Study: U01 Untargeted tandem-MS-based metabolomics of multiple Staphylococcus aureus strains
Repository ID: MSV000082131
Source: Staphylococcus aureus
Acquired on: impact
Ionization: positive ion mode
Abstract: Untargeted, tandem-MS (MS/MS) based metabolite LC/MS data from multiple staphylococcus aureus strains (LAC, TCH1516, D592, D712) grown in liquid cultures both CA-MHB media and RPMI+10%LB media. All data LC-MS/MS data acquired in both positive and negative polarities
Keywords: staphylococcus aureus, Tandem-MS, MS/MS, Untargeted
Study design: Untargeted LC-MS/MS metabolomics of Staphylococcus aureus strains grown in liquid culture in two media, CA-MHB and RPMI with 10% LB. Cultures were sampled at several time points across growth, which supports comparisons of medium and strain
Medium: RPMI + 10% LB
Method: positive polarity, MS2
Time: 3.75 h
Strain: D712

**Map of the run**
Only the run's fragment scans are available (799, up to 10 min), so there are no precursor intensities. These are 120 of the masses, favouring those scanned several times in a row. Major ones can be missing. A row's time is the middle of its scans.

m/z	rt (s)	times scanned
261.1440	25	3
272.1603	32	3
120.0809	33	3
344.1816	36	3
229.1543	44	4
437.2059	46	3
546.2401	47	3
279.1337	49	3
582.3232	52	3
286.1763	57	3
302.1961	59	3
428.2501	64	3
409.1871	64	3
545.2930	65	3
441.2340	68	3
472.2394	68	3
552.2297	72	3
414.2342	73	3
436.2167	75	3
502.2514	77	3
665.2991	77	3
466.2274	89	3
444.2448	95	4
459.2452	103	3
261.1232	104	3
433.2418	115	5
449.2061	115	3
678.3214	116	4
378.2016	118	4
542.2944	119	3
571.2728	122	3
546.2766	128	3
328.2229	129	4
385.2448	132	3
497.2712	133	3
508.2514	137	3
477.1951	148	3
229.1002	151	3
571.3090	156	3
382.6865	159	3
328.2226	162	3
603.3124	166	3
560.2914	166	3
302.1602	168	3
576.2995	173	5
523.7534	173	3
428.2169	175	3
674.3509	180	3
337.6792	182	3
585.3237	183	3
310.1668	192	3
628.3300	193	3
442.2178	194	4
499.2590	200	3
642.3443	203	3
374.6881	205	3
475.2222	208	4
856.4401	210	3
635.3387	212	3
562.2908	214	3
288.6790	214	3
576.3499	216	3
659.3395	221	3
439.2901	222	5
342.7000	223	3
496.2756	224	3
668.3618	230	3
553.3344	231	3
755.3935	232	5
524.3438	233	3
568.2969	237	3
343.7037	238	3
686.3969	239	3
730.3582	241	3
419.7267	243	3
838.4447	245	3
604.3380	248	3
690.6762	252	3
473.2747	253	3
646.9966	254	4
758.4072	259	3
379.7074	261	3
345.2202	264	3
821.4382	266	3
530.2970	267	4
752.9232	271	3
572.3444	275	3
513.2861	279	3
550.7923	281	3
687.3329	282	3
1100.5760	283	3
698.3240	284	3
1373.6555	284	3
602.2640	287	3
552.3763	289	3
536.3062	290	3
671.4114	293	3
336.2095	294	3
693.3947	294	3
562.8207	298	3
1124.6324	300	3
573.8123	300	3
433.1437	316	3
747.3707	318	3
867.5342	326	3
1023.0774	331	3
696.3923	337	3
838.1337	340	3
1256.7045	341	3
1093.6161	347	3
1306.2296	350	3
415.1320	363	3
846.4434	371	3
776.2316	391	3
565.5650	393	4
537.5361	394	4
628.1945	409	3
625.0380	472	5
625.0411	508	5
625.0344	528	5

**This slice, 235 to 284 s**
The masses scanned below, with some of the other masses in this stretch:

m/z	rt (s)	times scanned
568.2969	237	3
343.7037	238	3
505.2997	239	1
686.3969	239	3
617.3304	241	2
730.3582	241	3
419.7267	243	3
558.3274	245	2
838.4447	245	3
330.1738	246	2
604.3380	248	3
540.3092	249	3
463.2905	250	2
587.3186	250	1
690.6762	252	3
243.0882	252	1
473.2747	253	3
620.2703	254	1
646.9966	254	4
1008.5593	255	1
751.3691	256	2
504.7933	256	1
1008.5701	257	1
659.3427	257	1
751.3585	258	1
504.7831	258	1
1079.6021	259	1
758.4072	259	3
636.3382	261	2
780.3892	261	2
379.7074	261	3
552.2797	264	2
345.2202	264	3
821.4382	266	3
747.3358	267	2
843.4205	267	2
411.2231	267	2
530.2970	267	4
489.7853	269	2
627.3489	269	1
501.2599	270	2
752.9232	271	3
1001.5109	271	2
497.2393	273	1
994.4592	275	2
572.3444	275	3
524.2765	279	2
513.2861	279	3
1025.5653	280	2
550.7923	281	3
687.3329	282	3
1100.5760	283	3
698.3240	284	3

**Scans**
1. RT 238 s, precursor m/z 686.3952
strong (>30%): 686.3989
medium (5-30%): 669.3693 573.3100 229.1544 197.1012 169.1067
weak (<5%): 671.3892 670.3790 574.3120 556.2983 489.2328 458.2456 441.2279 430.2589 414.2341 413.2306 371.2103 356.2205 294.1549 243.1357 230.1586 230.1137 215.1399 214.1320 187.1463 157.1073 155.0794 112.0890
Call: [M+H]+ of C33H51N9O7; a weak lead is CCC(C)C(NC(=O)C1CCCN1C(=O)C(Cc1ccccc1)NC(=O)C1CCCN1C(=O)CNC(=O)C(N)CCCNC(=N)N)C(=O)O or something close to it.
Annotated peaks: 157.1073 C6H13N4O+ | 169.1067 C7H13N4O+ | 187.1463 C14H19+ | 214.1320 C13H16N3+ | 229.1544 C11H21N2O3+ | 441.2279 C26H33O6+ | 489.2328 C24H33N4O7+ | 573.3100 C27H41N8O6+ | 669.3693 C33H49N8O7+ (NH3 lost) | 686.3989 C33H52N9O7+ (precursor)

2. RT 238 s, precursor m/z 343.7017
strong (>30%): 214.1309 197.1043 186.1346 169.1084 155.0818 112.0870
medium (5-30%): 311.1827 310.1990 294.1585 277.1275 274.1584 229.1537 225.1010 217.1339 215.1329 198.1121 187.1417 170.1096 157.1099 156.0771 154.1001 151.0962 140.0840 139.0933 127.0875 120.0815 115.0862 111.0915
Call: Small ions: 115.0862 C5H11N2O+, 111.0915 C6H11N2+.

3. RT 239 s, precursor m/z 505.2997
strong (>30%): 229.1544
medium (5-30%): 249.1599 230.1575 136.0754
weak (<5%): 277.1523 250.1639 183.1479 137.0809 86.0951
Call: [M+H]+ of C26H40N4O6; a weak lead is CCC(C)C(NC(=O)C1CCCN1C(=O)C(NC(=O)C(N)Cc1ccc(O)cc1)C(C)CC)C(=O)O or something close to it. Likely class: Polypeptides.
Possible structures for C26H40N4O6 [M+H]+ (probability): CCC(C)C(NC(=O)C1CCCN1C(=O)C(NC(=O)C(N)Cc1ccc(O)cc1)C(C)CC)C(=O)O, p=0.38 | CCC(C)C(NC(=O)C1CCCN1C(=O)C(CC(C)C)NC(=O)C(N)Cc1ccc(O)cc1)C(=O)O (in silico), p=0.03 | CCC(C)C(NC(=O)C(N)Cc1ccc(O)cc1)C(=O)N1CCCC1C(=O)NC(CC(C)C)C(=O)O (in silico), p=0.03 | none of these, p=0.56
Annotated peaks: 136.0754 C8H10NO+ | 229.1544 C11H21N2O3+ | 249.1599 C14H21N2O2+

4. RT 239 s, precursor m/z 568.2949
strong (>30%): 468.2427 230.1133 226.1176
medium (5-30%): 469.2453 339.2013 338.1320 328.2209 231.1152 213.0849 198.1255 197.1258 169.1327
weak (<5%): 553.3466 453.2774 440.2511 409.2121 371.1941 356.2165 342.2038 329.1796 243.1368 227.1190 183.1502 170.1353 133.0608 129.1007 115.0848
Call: C26H42N5O9+; most likely C26H41N5O9 as [M+H]+. No structure assigned. Likely class: Polypeptides. A better scan would help confirm this.
Possible structures for C26H41N5O9 [M+H]+ (probability): CC(C)CC(NC(=O)C(NC(=O)C1CCCN1C(=O)C(CCC(=O)O)NC(=O)C1CCC(=O)N1)C(C)C)C(=O)O (in silico), p=0.07 | CCC(C)C(NC(=O)C(NC(=O)C1CCCN1C(=O)C(CCC(=O)O)NC(=O)C1CCC(=O)N1)C(C)C)C(=O)O (in silico), p=0.03 | none of these, p=0.90
Annotated peaks: 129.1007 C6H13N2O+ | 133.0608 C4H9N2O3+ | 169.1327 C9H17N2O+ | 198.1255 C14H16N+ | 213.0849 C9H13N2O4+ | 226.1176 C10H16N3O3+ | 230.1133 C9H16N3O4+ | 328.2209 C16H30N3O4+ | 338.1320 C15H20N3O6+ | 468.2427 C21H34N5O7+

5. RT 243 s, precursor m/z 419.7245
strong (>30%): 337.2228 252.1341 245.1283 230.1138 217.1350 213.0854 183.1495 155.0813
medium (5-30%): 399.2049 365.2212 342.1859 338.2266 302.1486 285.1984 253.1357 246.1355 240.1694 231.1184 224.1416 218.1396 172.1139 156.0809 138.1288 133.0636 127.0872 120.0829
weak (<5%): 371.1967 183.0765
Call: Small ions: 156.0809 C11H10N+, 127.0872 C6H11N2O+.

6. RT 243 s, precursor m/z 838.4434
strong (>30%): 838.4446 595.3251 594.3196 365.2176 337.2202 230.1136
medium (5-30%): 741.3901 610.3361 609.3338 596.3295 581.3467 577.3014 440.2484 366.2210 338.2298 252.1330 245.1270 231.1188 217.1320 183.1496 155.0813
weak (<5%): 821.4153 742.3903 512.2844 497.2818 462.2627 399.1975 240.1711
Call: [M+H]+ of C41H59N9O10; a weak lead is CCC(C)C(NC(=O)C1CCCN1C(=O)CNC(=O)C1CCCN1C(=O)C(Cc1ccccc1)NC(=O)C1CCCN1)C(=O)N1CCCC1C(=O)NC(CC(N)=O)C(=O)O or something close to it.
Annotated peaks: 155.0813 C7H11N2O2+ | 183.1496 C10H19N2O+ | 217.1320 C13H17N2O+ | 245.1270 C14H17N2O2+ | 252.1330 C12H18N3O3+ | 741.3901 C36H53N8O9+ (C5H7NO lost) | 838.4446 C41H60N9O10+ (precursor)

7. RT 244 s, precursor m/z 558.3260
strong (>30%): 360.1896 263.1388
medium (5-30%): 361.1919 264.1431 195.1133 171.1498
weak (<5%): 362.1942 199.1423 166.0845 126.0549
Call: Likely CC(C)C(N)C(=O)NC(C(=O)N1CCCC1C(=O)N1CCCC1C(=O)NC(Cc1ccccc1)C(=O)O)C(C)C or a close isomer (C29H43N5O6, [M+H]+).
Annotated peaks: 171.1498 C9H19N2O+ | 195.1133 C10H15N2O2+ | 199.1423 C10H19N2O2+ | 263.1388 C14H19N2O3+ | 360.1896 C19H26N3O4+

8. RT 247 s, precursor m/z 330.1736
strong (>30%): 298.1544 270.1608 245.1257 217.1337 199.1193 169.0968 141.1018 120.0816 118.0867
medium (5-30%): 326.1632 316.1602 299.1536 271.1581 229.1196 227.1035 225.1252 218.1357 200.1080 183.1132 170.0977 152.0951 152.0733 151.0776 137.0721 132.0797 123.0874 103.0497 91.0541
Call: Small ions: 118.0867 C5H12NO2+, 91.0541 C7H7+.

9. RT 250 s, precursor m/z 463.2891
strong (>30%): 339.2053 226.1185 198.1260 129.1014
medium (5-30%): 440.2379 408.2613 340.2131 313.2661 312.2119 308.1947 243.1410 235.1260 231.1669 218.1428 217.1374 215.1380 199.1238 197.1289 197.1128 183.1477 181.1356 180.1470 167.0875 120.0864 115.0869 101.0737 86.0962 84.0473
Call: Small ions: 115.0869 C5H11N2O+, 86.0962 C5H12N+.

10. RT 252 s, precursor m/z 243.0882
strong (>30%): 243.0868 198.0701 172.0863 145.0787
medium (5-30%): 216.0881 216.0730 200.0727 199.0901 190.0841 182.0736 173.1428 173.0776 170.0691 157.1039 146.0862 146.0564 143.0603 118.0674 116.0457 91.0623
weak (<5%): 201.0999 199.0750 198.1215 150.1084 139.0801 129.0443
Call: Tentatively lumichrome, Cc1cc2nc3[nH]c(=O)[nH]c(=O)c3nc2cc1C (C12H10N4O2, [M+H]+).

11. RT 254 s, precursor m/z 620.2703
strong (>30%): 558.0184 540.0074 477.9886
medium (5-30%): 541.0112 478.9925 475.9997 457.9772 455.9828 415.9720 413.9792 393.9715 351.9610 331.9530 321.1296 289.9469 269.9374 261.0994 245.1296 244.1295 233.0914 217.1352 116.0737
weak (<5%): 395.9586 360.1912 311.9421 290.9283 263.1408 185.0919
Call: C29H42N5O8S+; most likely C29H41N5O8S as [M+H]+. No structure assigned. Some main peaks are unassigned, so the spectrum may be mixed.

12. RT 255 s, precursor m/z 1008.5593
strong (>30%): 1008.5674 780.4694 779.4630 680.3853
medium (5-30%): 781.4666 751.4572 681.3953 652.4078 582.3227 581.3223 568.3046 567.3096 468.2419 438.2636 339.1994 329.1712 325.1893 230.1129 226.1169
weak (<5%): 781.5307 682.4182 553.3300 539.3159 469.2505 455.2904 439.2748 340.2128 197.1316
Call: [M+H]+ of C46H77N11O14; a weak lead is CCC(C)C(NC(=O)C(CCC(=O)O)NC(=O)C(CC(C)C)NC(=O)C(CCC(N)=O)NC(=O)C1CCCN1C(=O)C(N)C(C)C)C(=O)NC(C(=O)N1CCCC1C(=O)NC(CC(N)=O)C(=O)O)C(C)C or something close to it.
Annotated peaks: 226.1169 C10H16N3O3+ | 1008.5674 C46H78N11O14+ (precursor)

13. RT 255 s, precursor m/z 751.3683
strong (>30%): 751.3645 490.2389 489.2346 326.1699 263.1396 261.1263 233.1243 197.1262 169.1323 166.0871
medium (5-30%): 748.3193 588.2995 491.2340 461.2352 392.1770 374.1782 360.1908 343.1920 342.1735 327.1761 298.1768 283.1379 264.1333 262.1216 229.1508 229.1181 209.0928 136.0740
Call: Likely CC(C)C(NC(=O)C1CCCN1C(=O)C(N)Cc1ccc(O)cc1)C(=O)NC(CCC(=O)O)C(=O)N1CCCC1C(=O)NC(Cc1ccccc1)C(=O)O or a close isomer (C38H50N6O10, [M+H]+).
Annotated peaks: 136.0740 C8H10NO+ | 169.1323 C9H17N2O+ | 233.1243 C8H17N4O4+ | 261.1263 C19H17O+ | 262.1216 C18H16NO+ | 264.1333 C13H18N3O3+ | 326.1699 C15H24N3O5+ | 751.3645 C38H51N6O10+ (precursor)

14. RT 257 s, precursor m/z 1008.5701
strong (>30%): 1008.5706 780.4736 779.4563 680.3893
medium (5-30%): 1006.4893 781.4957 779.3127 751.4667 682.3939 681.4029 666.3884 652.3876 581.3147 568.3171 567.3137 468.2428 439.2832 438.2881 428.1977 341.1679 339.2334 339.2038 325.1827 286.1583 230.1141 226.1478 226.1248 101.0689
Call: [M+H]+ of C46H77N11O14; a weak lead is CCC(C)C(NC(=O)C(CCC(=O)O)NC(=O)C(CC(C)C)NC(=O)C(CCC(N)=O)NC(=O)C1CCCN1C(=O)C(N)C(C)C)C(=O)NC(C(=O)N1CCCC1C(=O)NC(CC(N)=O)C(=O)O)C(C)C or something close to it. A better scan would help confirm this.
Annotated peaks: 779.3127 C33H47N8O14+ | 1008.5706 C46H78N11O14+ (precursor)

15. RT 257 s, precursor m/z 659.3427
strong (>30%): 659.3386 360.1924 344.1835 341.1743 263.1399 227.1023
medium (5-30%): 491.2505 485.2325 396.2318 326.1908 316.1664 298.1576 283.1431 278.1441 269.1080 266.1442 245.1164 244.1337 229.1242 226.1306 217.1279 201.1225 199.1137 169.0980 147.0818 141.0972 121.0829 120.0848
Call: C32H47N6O9+; most likely C32H46N6O9 as [M+H]+. No structure assigned. A better scan would help confirm this.
Possible structures for C32H46N6O9 [M+H]+ (probability): CC(N)C(=O)N1CCCC1C(=O)NC(Cc1ccccc1)C(=O)N1CCCC1C(=O)NC(CCC(=O)O)C(=O)NC(C(=O)O)C(C)C (in silico), p=0.17 | none of these, p=0.83
Annotated peaks: 201.1225 C9H17N2O3+ | 217.1279 C8H17N4O3+ | 244.1337 C15H18NO2+ | 245.1164 C15H17O3+ | 266.1442 C8H20N5O5+ | 278.1441 C9H20N5O5+ | 283.1431 C17H19N2O2+ | 396.2318 C16H34N3O8+ | 659.3386 C32H47N6O9+ (precursor)

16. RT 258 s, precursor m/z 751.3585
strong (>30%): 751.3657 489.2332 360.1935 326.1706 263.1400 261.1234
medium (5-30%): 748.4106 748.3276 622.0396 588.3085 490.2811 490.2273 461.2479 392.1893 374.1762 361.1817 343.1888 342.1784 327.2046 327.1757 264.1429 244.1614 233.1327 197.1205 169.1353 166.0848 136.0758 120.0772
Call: Likely CC(C)C(NC(=O)C1CCCN1C(=O)C(N)Cc1ccc(O)cc1)C(=O)NC(CCC(=O)O)C(=O)N1CCCC1C(=O)NC(Cc1ccccc1)C(=O)O or a close isomer (C38H50N6O10, [M+H]+). Likely class: Carboxylic acids and derivatives. A better scan would help confirm this.
Annotated peaks: 136.0758 C8H10NO+ | 166.0848 C9H12NO2+ | 261.1234 C14H17N2O3+ | 327.2046 C20H27N2O2+ | 751.3657 C38H51N6O10+ (precursor)

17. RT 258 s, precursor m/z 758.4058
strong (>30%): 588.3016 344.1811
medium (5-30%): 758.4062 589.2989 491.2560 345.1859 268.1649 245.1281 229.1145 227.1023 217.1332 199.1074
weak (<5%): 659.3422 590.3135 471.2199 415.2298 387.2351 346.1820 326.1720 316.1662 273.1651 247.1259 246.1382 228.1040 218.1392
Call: C37H56N7O10+; most likely C37H55N7O10 as [M+H]+. No structure assigned.
Possible structures for C37H55N7O10 [M+H]+ (probability): CC(NC(=O)C(N)C(C)C)C(=O)N1CCCC1C(=O)NC(Cc1ccccc1)C(=O)N1CCCC1C(=O)NC(CCC(=O)O)C(=O)NC(C(=O)O)C(C)C (in silico), p=0.22 | none of these, p=0.78
Annotated peaks: 199.1074 C9H15N2O3+ | 217.1332 C13H17N2O+ | 229.1145 C5H17N4O6+ | 245.1281 C14H17N2O2+ | 268.1649 C13H22N3O3+ | 758.4062 C37H56N7O10+ (precursor)

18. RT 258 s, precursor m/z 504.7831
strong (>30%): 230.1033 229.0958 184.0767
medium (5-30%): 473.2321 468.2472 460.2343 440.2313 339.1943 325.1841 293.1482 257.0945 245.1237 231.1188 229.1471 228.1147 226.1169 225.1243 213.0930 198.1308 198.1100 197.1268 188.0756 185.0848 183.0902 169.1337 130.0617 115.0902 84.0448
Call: Small ions: 169.1337 C9H17N2O+, 84.0448 C4H6NO+.

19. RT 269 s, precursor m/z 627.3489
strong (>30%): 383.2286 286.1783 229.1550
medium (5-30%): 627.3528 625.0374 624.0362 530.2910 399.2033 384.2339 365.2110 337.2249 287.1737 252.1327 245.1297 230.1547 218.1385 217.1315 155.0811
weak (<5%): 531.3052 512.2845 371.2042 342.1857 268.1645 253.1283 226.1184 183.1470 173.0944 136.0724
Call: [M+H]+ of C32H46N6O7; a weak lead is Isoleucine, L-prolyl-phenylalanyl-prolylglycyl-prolyl-, CCC(C)C(NC(=O)C1CCCN1C(=O)CNC(=O)C1CCCN1C(=O)C(Cc1ccccc1)NC(=O)C1CCCN1)C(=O)O or something close to it. A better scan would help confirm this.
Annotated peaks: 155.0811 C7H11N2O2+ | 217.1315 C13H17N2O+ | 229.1550 C11H21N2O3+ | 230.1547 C15H20NO+ | 245.1297 C19H17+ | 252.1327 C12H18N3O3+ | 286.1783 C18H24NO2+ | 287.1737 C17H23N2O2+ | 337.2249 C22H29N2O+ | 399.2033 C21H27N4O4+ | 530.2910 C27H40N5O6+ (C5H7NO lost) | 627.3528 C32H47N6O7+ (precursor)

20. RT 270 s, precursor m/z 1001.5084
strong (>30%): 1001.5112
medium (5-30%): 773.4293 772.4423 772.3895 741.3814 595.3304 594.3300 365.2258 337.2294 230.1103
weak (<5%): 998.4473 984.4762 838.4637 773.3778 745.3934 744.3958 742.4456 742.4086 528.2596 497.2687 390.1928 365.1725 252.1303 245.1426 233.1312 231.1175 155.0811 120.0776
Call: Ion formula probably C50H69N10O12+.
Possible structures for C50H68N10O12 [M+H]+ (probability): CCC(C)C(NC(=O)C1CCCN1C(=O)CNC(=O)C1CCCN1C(=O)C(Cc1ccccc1)NC(=O)C1CCCN1C(=O)C(N)Cc1ccc(O)cc1)C(=O)N1CCCC1C(=O)NC(CC(N)=O)C(=O)O, p=0.20 | none of these, p=0.80
Annotated peaks: 155.0811 C7H11N2O2+ | 233.1312 C18H17+ | 984.4762 C50H66N9O12+ (NH3 lost) | 1001.5112 C50H69N10O12+ (precursor)

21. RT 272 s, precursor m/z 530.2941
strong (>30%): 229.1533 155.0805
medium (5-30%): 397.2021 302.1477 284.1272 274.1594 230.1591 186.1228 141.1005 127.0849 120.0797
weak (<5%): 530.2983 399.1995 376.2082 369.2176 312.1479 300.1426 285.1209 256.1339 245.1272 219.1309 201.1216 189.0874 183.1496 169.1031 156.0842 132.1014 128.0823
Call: [M+H]+ of C27H39N5O6; a weak lead is CCC(C)C(NC(=O)C1CCCN1C(=O)C(Cc1ccccc1)NC(=O)C1CCCN1C(=O)CN)C(=O)O or something close to it.
Possible structures for C27H39N5O6 [M+H]+ (probability): CCC(C)C(NC(=O)C1CCCN1C(=O)C(Cc1ccccc1)NC(=O)C1CCCN1C(=O)CN)C(=O)O, p=0.29 | CC(C)CC(NC(=O)C1CCCN1C(=O)C(Cc1ccccc1)NC(=O)C1CCCN1C(=O)CN)C(=O)O, p=0.17 | none of these, p=0.54
Annotated peaks: 120.0797 C8H10N+ | 155.0805 C7H11N2O2+ | 183.1496 C10H19N2O+ | 186.1228 C8H16N3O2+ | 229.1533 C11H21N2O3+ | 274.1594 C20H20N+ | 284.1272 C17H18NO3+ | 302.1477 C16H20N3O3+ | 530.2983 C27H40N5O6+ (precursor)

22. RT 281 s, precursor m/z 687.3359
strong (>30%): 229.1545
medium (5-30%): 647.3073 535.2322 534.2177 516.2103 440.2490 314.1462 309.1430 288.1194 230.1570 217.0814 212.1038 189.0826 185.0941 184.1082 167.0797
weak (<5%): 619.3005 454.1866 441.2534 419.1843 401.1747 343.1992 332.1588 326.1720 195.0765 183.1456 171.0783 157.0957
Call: Best formula C37H41F3N8O2 as [M+H]+; not identified further.
Annotated peaks: 184.1082 C8H14N3O2+ | 229.1545 C9H18FN6+ | 647.3073 C34H38F3N8O2+ (C3H4 lost)

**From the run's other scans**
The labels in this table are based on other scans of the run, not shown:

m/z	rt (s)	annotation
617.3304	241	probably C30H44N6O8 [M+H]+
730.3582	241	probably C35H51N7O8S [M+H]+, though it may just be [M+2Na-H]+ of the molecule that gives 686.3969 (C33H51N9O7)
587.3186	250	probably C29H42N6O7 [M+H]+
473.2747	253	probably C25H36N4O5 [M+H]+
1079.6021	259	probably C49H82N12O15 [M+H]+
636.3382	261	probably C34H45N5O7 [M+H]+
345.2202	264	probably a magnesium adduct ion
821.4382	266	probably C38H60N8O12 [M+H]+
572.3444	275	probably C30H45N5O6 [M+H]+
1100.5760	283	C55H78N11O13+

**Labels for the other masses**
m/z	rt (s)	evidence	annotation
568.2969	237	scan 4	probably C26H41N5O9 [M+H]+
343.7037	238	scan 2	unlabelled
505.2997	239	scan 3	tentatively CCC(C)C(NC(=O)C1CCCN1C(=O)C(NC(=O)C(N)Cc1ccc(O)cc1)C(C)CC)C(=O)O or an isomer, C26H40N4O6 [M+H]+
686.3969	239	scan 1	tentatively CCC(C)C(NC(=O)C1CCCN1C(=O)C(Cc1ccccc1)NC(=O)C1CCCN1C(=O)CNC(=O)C(N)CCCNC(=N)N)C(=O)O or an isomer, C33H51N9O7 [M+H]+
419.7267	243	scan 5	unlabelled
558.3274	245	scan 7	likely CC(C)C(N)C(=O)NC(C(=O)N1CCCC1C(=O)N1CCCC1C(=O)NC(Cc1ccccc1)C(=O)O)C(C)C or an isomer, C29H43N5O6 [M+H]+
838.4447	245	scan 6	tentatively CCC(C)C(NC(=O)C1CCCN1C(=O)CNC(=O)C1CCCN1C(=O)C(Cc1ccccc1)NC(=O)C1CCCN1)C(=O)N1CCCC1C(=O)NC(CC(N)=O)C(=O)O or an isomer, C41H59N9O10 [M+H]+
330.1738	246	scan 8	unlabelled
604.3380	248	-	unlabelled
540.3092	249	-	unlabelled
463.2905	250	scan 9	unlabelled
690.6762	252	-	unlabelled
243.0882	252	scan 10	tentatively lumichrome, C12H10N4O2 [M+H]+
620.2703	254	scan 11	probably C29H41N5O8S [M+H]+ (the spectrum may be mixed)
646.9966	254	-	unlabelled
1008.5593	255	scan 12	tentatively CCC(C)C(NC(=O)C(CCC(=O)O)NC(=O)C(CC(C)C)NC(=O)C(CCC(N)=O)NC(=O)C1CCCN1C(=O)C(N)C(C)C)C(=O)NC(C(=O)N1CCCC1C(=O)NC(CC(N)=O)C(=O)O)C(C)C or an isomer, C46H77N11O14 [M+H]+
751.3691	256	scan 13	likely CC(C)C(NC(=O)C1CCCN1C(=O)C(N)Cc1ccc(O)cc1)C(=O)NC(CCC(=O)O)C(=O)N1CCCC1C(=O)NC(Cc1ccccc1)C(=O)O or an isomer, C38H50N6O10 [M+H]+
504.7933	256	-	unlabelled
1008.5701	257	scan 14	tentatively CCC(C)C(NC(=O)C(CCC(=O)O)NC(=O)C(CC(C)C)NC(=O)C(CCC(N)=O)NC(=O)C1CCCN1C(=O)C(N)C(C)C)C(=O)NC(C(=O)N1CCCC1C(=O)NC(CC(N)=O)C(=O)O)C(C)C or an isomer, C46H77N11O14 [M+H]+
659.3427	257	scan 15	probably C32H46N6O9 [M+H]+
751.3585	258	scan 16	likely CC(C)C(NC(=O)C1CCCN1C(=O)C(N)Cc1ccc(O)cc1)C(=O)NC(CCC(=O)O)C(=O)N1CCCC1C(=O)NC(Cc1ccccc1)C(=O)O or an isomer, C38H50N6O10 [M+H]+
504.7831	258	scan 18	unlabelled
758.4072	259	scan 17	probably C37H55N7O10 [M+H]+
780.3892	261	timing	probably [M+Na]+ of the molecule that gives 758.4072 (C37H55N7O10)
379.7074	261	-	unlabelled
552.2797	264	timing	probably [M+Na]+ of the molecule that gives 530.2970 (C27H39N5O6)
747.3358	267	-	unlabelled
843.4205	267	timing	probably [M+Na]+ of the molecule that gives 821.4382 (C38H60N8O12)
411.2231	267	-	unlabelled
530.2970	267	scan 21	tentatively CCC(C)C(NC(=O)C1CCCN1C(=O)C(Cc1ccccc1)NC(=O)C1CCCN1C(=O)CN)C(=O)O or an isomer, C27H39N5O6 [M+H]+
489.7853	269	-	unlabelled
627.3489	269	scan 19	tentatively Isoleucine, L-prolyl-phenylalanyl-prolylglycyl-prolyl- or an isomer, C32H46N6O7 [M+H]+
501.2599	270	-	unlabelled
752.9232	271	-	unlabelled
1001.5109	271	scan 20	tentatively C50H69N10O12+
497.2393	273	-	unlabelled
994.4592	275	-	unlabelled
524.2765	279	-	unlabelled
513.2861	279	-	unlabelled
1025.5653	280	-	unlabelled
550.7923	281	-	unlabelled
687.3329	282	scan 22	probably C37H41F3N8O2 [M+H]+
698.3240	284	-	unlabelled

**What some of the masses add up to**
- At 259 s, 2 masses probably come from one molecule, C37H55N7O10: 758.4072 [M+H]+ and 780.3892 [M+Na]+.
- At 266 s, 2 masses probably come from one molecule, C38H60N8O12: 821.4382 [M+H]+ and 843.4205 [M+Na]+.
- At 267 s, 2 masses probably come from one molecule, tentatively CCC(C)C(NC(=O)C1CCCN1C(=O)C(Cc1ccccc1)NC(=O)C1CCCN1C(=O)CN)C(=O)O or an isomer (C27H39N5O6): 530.2970 [M+H]+ and 552.2797 [M+Na]+.